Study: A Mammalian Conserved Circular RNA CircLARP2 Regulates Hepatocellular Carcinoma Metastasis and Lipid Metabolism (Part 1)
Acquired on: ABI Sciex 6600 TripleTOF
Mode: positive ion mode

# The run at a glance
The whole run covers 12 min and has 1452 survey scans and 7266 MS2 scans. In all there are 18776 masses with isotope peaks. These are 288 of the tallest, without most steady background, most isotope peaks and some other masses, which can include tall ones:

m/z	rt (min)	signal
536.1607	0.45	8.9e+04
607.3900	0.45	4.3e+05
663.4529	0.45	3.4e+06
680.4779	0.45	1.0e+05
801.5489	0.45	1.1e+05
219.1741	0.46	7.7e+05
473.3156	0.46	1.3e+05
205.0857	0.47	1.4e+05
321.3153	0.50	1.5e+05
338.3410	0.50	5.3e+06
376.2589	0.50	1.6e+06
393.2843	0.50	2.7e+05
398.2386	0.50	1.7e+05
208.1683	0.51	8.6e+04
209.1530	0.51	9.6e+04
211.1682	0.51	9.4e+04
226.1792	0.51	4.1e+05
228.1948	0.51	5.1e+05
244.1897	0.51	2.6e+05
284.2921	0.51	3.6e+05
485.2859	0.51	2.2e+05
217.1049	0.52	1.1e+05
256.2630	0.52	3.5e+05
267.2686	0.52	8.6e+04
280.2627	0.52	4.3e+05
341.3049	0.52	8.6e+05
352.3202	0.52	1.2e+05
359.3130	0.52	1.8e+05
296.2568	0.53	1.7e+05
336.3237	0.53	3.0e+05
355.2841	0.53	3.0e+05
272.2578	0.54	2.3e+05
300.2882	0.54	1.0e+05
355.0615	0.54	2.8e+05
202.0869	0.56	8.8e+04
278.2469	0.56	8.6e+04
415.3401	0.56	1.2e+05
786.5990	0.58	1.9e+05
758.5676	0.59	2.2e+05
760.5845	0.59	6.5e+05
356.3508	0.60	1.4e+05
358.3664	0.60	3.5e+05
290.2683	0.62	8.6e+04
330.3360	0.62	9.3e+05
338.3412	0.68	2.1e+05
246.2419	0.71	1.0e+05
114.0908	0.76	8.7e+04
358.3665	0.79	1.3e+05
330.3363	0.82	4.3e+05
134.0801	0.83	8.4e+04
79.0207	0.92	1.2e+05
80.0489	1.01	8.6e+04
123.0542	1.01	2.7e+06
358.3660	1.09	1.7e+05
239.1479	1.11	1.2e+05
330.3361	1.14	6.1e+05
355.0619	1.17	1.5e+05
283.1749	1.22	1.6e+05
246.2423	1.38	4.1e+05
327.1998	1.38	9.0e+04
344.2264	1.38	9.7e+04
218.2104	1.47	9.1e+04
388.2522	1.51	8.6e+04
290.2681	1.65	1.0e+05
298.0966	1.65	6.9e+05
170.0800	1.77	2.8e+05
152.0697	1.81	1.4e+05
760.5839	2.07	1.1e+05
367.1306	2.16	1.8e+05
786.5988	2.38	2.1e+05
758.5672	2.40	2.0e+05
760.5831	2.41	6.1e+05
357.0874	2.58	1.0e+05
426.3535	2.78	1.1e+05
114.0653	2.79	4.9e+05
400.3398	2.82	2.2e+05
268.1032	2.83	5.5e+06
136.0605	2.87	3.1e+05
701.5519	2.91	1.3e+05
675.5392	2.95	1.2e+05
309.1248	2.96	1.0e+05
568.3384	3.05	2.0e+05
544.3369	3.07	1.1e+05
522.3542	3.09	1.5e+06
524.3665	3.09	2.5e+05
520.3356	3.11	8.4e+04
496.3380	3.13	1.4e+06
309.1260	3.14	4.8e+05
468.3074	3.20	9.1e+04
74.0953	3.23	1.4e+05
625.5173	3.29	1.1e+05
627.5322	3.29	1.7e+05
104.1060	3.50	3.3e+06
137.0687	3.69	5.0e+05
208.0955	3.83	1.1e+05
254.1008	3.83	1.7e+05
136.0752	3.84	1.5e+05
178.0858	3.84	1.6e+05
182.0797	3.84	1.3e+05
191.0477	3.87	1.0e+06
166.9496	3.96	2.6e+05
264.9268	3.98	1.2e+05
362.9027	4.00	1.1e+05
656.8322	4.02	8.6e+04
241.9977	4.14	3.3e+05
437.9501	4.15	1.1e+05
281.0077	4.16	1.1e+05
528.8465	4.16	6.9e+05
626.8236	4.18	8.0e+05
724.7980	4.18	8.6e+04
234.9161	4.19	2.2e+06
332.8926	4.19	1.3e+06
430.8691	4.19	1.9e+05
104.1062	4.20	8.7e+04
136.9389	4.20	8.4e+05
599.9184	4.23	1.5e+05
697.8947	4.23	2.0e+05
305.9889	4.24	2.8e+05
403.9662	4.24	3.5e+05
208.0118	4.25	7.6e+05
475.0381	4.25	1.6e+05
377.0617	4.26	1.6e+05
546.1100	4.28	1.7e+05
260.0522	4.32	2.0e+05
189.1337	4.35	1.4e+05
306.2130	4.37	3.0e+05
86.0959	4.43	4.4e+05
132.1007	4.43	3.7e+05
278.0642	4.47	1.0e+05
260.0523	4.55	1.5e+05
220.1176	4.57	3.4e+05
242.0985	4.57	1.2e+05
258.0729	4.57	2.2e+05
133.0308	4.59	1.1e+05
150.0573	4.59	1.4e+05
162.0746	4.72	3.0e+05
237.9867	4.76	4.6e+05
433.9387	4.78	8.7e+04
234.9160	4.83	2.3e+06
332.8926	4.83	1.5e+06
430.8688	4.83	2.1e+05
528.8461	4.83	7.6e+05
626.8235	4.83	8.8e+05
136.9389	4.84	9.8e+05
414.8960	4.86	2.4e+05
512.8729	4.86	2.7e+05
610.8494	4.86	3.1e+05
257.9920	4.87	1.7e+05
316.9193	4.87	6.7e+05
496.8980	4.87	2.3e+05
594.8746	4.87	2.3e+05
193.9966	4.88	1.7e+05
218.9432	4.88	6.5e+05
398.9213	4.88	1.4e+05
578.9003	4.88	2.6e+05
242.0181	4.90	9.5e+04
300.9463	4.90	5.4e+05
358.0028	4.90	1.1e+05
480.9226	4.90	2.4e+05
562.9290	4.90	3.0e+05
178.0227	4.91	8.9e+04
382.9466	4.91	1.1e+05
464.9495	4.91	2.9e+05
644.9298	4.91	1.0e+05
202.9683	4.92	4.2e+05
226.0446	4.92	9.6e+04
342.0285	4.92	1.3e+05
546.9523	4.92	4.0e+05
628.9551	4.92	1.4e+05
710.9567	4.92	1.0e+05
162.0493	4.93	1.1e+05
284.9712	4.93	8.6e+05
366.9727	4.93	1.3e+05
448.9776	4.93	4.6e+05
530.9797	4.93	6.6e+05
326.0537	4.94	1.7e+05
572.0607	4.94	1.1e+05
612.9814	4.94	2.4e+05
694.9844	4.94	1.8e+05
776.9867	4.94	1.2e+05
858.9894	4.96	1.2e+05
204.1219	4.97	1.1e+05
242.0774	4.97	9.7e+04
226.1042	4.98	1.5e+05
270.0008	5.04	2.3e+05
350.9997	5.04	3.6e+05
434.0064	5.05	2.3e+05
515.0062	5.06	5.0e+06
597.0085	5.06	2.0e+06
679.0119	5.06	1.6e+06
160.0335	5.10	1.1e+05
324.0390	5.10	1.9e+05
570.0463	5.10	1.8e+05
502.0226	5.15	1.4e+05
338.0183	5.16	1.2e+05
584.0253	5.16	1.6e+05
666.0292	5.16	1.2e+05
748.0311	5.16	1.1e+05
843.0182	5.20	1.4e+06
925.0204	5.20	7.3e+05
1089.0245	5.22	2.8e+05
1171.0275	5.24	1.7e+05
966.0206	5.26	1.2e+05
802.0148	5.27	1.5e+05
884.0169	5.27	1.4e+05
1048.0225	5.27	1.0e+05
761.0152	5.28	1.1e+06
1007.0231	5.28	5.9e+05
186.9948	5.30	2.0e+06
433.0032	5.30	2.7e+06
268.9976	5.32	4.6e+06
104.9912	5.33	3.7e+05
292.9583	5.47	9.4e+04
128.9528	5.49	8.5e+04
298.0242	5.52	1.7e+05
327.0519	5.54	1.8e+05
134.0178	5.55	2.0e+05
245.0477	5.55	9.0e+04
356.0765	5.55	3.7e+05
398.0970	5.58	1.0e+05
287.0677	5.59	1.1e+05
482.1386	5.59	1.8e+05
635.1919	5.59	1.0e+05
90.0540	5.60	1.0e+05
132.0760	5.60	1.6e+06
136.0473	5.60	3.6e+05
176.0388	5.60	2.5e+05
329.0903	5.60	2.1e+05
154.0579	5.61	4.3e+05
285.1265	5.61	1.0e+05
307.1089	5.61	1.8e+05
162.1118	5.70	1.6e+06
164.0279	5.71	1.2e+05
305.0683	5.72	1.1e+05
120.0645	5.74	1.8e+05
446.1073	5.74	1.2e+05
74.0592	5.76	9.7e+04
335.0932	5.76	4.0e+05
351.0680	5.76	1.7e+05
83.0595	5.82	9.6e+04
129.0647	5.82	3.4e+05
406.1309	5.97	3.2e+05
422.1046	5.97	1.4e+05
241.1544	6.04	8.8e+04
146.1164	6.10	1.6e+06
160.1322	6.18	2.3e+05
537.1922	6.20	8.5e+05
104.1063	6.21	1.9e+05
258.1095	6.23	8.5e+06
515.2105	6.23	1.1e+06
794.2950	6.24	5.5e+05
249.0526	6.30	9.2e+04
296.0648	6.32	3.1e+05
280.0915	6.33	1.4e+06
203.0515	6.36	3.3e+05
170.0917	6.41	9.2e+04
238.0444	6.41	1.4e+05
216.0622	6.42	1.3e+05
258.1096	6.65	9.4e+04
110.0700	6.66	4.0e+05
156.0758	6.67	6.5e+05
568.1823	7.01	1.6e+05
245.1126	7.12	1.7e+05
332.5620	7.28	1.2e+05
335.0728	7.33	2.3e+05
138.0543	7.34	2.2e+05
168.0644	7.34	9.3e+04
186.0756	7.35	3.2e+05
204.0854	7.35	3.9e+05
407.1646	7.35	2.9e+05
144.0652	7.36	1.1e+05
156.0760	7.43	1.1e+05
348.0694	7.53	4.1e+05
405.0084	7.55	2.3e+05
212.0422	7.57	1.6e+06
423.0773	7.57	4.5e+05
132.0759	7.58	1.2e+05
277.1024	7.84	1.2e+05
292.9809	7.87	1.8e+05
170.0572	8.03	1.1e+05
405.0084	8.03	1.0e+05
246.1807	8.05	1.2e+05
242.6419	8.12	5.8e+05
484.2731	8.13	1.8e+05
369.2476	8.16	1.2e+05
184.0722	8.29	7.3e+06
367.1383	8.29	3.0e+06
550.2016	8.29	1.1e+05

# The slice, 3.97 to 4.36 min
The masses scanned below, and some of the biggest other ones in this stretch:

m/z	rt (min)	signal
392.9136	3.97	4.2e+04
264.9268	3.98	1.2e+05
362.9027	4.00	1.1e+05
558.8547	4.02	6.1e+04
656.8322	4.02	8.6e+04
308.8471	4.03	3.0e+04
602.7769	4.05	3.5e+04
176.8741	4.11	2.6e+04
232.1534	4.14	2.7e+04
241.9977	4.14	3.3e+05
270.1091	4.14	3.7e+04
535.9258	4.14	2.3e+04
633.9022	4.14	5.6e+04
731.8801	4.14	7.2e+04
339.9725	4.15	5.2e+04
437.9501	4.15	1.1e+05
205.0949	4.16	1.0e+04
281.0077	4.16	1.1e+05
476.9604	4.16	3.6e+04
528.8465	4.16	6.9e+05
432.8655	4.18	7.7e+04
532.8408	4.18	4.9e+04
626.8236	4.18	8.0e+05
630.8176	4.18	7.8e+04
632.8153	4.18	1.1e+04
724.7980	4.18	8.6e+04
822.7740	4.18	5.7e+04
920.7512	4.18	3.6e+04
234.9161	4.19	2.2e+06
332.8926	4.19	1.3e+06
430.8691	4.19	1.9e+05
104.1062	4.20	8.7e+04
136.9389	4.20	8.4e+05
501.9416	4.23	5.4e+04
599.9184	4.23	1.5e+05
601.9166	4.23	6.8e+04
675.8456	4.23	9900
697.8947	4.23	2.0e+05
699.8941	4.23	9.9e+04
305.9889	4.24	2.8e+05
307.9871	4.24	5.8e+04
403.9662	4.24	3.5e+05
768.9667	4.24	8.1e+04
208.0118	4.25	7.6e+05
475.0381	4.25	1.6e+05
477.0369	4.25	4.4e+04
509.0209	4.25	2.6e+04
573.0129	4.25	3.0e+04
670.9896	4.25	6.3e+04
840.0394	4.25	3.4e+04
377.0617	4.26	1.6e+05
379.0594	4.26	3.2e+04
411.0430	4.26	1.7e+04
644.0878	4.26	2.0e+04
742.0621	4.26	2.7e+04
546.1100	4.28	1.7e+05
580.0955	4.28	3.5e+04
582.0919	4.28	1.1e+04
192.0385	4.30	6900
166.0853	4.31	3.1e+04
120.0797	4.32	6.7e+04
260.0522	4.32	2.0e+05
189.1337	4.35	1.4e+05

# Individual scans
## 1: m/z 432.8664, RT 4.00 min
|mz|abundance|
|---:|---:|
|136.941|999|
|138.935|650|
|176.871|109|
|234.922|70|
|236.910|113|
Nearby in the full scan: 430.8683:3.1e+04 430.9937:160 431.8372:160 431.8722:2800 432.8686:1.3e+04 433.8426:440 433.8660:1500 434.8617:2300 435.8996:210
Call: Reads as inorganic or metal-containing ion.

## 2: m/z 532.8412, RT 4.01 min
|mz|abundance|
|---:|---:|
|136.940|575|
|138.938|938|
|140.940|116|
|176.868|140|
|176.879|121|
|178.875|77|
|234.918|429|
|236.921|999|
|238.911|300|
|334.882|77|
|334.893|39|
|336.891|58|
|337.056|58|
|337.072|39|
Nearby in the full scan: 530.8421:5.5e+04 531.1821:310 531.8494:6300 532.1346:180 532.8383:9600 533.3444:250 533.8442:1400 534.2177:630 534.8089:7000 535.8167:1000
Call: Reads as inorganic or metal-containing ion.

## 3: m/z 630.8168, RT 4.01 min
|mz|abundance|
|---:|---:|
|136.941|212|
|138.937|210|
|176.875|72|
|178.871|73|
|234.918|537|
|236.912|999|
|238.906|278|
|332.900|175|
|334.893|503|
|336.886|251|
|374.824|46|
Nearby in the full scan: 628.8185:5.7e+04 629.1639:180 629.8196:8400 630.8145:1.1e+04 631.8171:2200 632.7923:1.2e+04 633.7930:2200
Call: Reads as inorganic or metal-containing ion.

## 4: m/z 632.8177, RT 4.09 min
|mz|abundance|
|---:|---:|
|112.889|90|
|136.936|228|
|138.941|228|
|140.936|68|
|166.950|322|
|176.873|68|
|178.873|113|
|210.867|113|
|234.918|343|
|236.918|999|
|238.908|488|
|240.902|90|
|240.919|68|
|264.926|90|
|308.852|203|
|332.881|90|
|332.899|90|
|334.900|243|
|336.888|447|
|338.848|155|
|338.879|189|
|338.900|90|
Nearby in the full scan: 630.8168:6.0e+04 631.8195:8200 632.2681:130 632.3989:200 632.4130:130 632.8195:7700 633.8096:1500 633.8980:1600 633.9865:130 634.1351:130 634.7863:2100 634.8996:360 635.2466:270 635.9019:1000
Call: Reads as inorganic or metal-containing ion.

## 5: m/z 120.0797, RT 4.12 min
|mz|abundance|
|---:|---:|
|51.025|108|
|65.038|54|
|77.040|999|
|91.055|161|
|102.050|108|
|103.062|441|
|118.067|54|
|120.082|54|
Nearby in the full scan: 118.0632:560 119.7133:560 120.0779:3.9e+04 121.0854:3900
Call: The ion is C8H10N+. A better scan would help confirm this.
Fragment ions: 65.038 C5H5+ loss of C3H5N | 77.040 C6H5+ loss of C2H5N | 91.055 C7H7+ loss of CH3N | 120.082 precursor

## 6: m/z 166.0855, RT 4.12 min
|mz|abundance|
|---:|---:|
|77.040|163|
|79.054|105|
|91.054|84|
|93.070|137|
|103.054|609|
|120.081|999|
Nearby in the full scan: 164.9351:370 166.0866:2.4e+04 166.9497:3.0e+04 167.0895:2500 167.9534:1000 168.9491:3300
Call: [M+H]+, C9H11NO2, c1cccc(CC(N)C(=O)O)c1, Phenylalanine [level 2]. Class: Organic acids and derivatives > Carboxylic acids and derivatives.
Fragment ions: 77.040 C6H5+ phenyl | 79.054 C6H7+ (piece *c1ccccc1) | 91.054 C7H7+ benzyl/tropylium | 93.070 C7H9+ (piece *Cc1ccccc1) | 103.054 C8H7+ loss of CH5NO2 | 120.081 C8H10N+ phenylalanine immonium

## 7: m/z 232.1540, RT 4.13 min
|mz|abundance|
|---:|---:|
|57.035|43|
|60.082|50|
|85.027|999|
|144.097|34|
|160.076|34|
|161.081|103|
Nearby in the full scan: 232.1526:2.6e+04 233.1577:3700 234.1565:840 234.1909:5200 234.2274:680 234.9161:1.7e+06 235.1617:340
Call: CAR 4:0, C11H22NO4, [M]+ (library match). Branching and the place of the chain on the backbone are not determined.
Fragment ions: 57.035 C3H5O+ | 60.082 C3H10N+

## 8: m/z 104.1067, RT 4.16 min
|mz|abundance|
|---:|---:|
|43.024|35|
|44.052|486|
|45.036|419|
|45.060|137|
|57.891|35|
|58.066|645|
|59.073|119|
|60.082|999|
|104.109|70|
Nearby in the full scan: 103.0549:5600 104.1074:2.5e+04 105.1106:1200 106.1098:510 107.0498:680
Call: [M]+, C5H14NO, C[N+](C)(C)CCO, Choline [level 2]. (Organic nitrogen compounds / Organonitrogen compounds).
Fragment ions: 58.066 C3H8N+ dimethyliminium | 60.082 C3H10N+ protonated trimethylamine

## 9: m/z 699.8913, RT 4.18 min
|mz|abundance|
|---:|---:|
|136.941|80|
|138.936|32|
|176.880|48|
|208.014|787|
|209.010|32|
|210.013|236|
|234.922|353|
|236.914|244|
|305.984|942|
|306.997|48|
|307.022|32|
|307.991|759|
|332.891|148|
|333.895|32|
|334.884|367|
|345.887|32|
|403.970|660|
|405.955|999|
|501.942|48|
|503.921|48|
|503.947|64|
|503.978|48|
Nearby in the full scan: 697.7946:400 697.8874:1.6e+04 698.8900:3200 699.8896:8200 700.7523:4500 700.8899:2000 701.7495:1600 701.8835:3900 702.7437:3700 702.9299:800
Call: Reads as inorganic or metal-containing ion.

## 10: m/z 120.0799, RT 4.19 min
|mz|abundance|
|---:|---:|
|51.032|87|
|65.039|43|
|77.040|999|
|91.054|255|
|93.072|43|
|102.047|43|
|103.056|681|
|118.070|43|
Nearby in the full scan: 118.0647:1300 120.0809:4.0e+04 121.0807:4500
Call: The ion is C8H10N+. A better scan would help confirm this.
Fragment ions: 65.039 C5H5+ loss of C3H5N | 77.040 C6H5+ loss of C2H5N | 91.054 C7H7+ loss of CH3N

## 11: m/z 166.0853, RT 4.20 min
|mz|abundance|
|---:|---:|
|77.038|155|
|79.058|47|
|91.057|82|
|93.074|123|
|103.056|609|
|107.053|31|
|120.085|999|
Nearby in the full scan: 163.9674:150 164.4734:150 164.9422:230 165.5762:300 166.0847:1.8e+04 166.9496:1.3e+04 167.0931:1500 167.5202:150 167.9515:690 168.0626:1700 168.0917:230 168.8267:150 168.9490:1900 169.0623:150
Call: The ion is C9H12NO2+. This ion alone may not settle the call. Much of the strong signal is not assigned to this ion.

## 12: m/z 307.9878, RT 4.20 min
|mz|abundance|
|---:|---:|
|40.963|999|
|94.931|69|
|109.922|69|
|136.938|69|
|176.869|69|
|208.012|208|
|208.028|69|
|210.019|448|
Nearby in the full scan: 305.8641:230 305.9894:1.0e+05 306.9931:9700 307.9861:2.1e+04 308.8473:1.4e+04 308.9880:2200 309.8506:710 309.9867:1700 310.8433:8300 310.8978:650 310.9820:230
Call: Reads as inorganic or metal-containing ion.

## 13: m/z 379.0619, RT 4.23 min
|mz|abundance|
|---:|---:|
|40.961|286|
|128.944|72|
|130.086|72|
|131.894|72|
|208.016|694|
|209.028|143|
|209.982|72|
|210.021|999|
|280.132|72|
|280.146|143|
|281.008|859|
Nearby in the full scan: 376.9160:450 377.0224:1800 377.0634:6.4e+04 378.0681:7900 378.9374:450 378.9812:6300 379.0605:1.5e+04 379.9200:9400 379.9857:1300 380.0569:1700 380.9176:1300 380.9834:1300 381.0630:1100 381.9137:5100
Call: Formula candidates: C9H17N4NaO9P+, score 0.47.

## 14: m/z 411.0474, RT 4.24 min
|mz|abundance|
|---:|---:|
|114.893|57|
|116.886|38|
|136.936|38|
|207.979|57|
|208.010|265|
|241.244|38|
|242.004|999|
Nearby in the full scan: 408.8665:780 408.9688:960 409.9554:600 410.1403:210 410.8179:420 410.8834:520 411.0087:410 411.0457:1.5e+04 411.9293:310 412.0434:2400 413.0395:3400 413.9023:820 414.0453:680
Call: Formula candidates: C16H15N2O9S+, score 0.19.

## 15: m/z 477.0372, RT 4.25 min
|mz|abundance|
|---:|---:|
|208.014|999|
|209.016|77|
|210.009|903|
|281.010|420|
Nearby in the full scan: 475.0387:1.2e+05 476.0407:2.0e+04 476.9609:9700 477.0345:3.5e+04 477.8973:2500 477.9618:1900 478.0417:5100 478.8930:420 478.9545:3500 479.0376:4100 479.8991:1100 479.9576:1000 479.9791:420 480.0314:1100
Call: Formula candidates: C12H18N2O16P+, score 0.09.

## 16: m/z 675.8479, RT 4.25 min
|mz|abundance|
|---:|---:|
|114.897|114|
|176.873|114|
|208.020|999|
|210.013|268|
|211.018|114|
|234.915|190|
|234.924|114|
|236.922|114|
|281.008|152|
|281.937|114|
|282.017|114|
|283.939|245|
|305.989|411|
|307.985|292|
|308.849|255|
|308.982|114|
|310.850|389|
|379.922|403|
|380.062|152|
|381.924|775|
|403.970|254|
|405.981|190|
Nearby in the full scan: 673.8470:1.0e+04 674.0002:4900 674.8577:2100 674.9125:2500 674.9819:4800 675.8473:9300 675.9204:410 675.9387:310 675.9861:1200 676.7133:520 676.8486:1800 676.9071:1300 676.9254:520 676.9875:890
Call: Reads as inorganic or metal-containing ion.

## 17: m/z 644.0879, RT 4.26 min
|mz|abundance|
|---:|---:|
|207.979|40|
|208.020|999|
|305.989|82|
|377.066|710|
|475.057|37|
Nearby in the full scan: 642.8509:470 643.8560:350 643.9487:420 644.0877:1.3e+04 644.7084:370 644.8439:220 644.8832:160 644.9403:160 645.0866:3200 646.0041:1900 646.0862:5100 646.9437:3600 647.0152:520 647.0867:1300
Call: Formula candidates: C20H28N3O17P2+, score 0.74. The first would be C20H27N3O17P2 as [M+H]+.

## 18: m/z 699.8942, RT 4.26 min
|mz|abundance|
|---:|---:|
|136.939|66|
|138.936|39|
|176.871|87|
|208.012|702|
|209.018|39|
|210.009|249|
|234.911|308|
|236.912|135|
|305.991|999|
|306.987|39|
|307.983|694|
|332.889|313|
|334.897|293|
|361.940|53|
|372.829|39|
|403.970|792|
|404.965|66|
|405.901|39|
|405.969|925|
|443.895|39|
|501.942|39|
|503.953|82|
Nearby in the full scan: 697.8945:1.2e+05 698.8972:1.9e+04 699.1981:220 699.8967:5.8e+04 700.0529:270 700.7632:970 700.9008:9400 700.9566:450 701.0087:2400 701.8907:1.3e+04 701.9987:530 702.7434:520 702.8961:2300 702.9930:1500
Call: Reads as inorganic or metal-containing ion.

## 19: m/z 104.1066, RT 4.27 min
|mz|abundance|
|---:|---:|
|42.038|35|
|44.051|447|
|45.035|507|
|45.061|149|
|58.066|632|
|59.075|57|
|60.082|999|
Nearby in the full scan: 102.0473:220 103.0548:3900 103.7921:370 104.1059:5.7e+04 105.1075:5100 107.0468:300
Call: The ion is C5H14NO+. This ion alone may not settle the call.
Fragment ions: 58.066 C3H8N+ loss of C2H6O | 60.082 C3H10N+ loss of C2H4O

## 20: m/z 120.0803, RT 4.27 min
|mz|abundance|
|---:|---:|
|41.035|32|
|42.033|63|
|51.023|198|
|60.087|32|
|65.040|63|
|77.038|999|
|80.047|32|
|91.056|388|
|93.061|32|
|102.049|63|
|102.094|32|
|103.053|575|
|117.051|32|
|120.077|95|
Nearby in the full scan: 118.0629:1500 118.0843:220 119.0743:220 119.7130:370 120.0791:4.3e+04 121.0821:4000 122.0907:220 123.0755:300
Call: The ion is C8H10N+. Class: Benzene and substituted derivatives.
Fragment ions: 42.033 C2H4N+ loss of C6H6 | 51.023 C4H3+ loss of C4H7N | 77.038 C6H5+ loss of C2H5N | 103.053 C8H7+ loss of NH3

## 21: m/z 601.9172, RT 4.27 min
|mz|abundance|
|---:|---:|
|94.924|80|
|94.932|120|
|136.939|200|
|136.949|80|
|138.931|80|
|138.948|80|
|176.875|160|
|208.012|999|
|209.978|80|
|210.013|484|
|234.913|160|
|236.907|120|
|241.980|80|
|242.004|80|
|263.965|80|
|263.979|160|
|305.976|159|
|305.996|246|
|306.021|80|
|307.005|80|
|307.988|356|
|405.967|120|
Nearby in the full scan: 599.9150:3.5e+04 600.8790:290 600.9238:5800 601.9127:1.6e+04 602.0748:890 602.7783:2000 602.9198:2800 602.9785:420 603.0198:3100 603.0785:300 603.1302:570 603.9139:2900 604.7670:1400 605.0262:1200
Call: Reads as inorganic or metal-containing ion.

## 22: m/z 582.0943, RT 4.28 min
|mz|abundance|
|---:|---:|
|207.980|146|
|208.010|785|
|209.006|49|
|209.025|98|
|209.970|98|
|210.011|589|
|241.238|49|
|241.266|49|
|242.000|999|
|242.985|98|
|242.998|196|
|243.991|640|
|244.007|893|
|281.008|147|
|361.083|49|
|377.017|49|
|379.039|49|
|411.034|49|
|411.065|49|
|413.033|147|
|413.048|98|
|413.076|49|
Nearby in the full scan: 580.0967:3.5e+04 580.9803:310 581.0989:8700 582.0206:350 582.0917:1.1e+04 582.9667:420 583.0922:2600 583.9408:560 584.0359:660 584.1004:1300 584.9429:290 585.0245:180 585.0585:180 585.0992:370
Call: Formula candidates: C31H21NO9P+, score 0.28.

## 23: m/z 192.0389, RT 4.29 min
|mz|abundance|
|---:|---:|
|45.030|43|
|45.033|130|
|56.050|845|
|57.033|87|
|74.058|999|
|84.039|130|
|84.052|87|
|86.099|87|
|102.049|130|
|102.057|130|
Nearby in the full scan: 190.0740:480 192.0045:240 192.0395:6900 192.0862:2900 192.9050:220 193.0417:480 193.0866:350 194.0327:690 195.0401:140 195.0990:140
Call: Small ions: 57.033 C3H5O+, 56.050 C3H6N+, 45.033 C2H5O+.

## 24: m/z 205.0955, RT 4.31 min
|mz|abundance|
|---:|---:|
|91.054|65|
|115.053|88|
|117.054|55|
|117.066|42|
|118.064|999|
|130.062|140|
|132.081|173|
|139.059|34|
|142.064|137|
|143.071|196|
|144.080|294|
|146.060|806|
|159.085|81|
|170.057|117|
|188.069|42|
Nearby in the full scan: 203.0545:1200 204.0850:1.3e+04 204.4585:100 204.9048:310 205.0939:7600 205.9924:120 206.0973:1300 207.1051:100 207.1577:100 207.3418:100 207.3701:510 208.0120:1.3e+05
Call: Putatively Tryptophan (C11H12N2O2, [M+H]+): C(N)(Cc1c[nH]c2ccccc12)C(=O)O. Class: Indoles and derivatives.
Fragment ions: 91.054 C7H7+ | 115.053 C9H7+ loss of C2H6N2O2 | 117.066 C4H9N2O2+ loss of C7H4 | 118.064 C8H8N+ (piece *c1c[nH]c2ccccc12) | 132.081 C9H10N+ (piece *Cc1c[nH]c2ccccc12) | 142.064 C10H8N+ loss of CH5NO2 | 144.080 C10H10N+ loss of CH3NO2 | 146.060 C9H8NO+ loss of C2H5NO | 188.069 C11H10NO2+ loss of NH3

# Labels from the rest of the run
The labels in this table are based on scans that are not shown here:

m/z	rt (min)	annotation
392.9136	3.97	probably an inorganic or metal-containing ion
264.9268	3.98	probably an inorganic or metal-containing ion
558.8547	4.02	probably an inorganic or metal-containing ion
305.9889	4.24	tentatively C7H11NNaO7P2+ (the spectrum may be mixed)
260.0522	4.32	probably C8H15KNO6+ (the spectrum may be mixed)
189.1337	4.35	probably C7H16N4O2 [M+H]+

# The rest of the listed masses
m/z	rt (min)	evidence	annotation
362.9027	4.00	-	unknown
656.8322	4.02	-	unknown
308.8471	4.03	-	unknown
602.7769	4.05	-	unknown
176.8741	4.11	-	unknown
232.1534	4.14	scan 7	putatively CAR 4:0, C11H22NO4 [M]+
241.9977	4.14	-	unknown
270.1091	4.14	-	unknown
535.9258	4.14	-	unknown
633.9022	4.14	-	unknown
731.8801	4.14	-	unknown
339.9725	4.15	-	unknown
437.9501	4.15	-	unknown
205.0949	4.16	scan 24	putatively Tryptophan, C11H12N2O2 [M+H]+
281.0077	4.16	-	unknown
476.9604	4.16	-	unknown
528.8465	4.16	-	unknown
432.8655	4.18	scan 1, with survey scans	probably an isotope peak of 430.8691
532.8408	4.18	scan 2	probably an inorganic or metal-containing ion
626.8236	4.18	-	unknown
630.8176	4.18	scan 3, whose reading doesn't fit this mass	unknown
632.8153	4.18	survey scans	probably an isotope peak of 630.8176
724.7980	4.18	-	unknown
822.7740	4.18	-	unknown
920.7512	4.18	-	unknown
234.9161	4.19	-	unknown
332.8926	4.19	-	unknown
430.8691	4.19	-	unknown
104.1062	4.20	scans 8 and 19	putatively Choline, C5H14NO [M]+
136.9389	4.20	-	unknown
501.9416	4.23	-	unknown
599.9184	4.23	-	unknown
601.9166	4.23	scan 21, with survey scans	probably an isotope peak of 599.9184
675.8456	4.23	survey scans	probably an isotope peak of 673.8486
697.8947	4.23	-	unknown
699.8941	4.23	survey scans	probably an isotope peak of 697.8947
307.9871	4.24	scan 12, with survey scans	probably an isotope peak of 305.9889
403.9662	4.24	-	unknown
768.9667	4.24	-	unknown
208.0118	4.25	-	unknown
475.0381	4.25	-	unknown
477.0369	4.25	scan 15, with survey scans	probably an isotope peak of 475.0381
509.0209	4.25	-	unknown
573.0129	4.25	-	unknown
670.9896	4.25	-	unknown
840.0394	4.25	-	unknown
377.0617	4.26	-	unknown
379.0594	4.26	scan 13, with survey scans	probably an isotope peak of 377.0617
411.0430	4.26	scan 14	unknown
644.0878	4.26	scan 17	unknown
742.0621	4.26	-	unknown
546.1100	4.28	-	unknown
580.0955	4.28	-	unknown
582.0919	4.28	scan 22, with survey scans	probably an isotope peak of 580.0955
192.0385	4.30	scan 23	unknown
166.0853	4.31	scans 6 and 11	putatively Phenylalanine, C9H11NO2 [M+H]+
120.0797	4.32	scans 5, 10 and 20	probably C8H10N+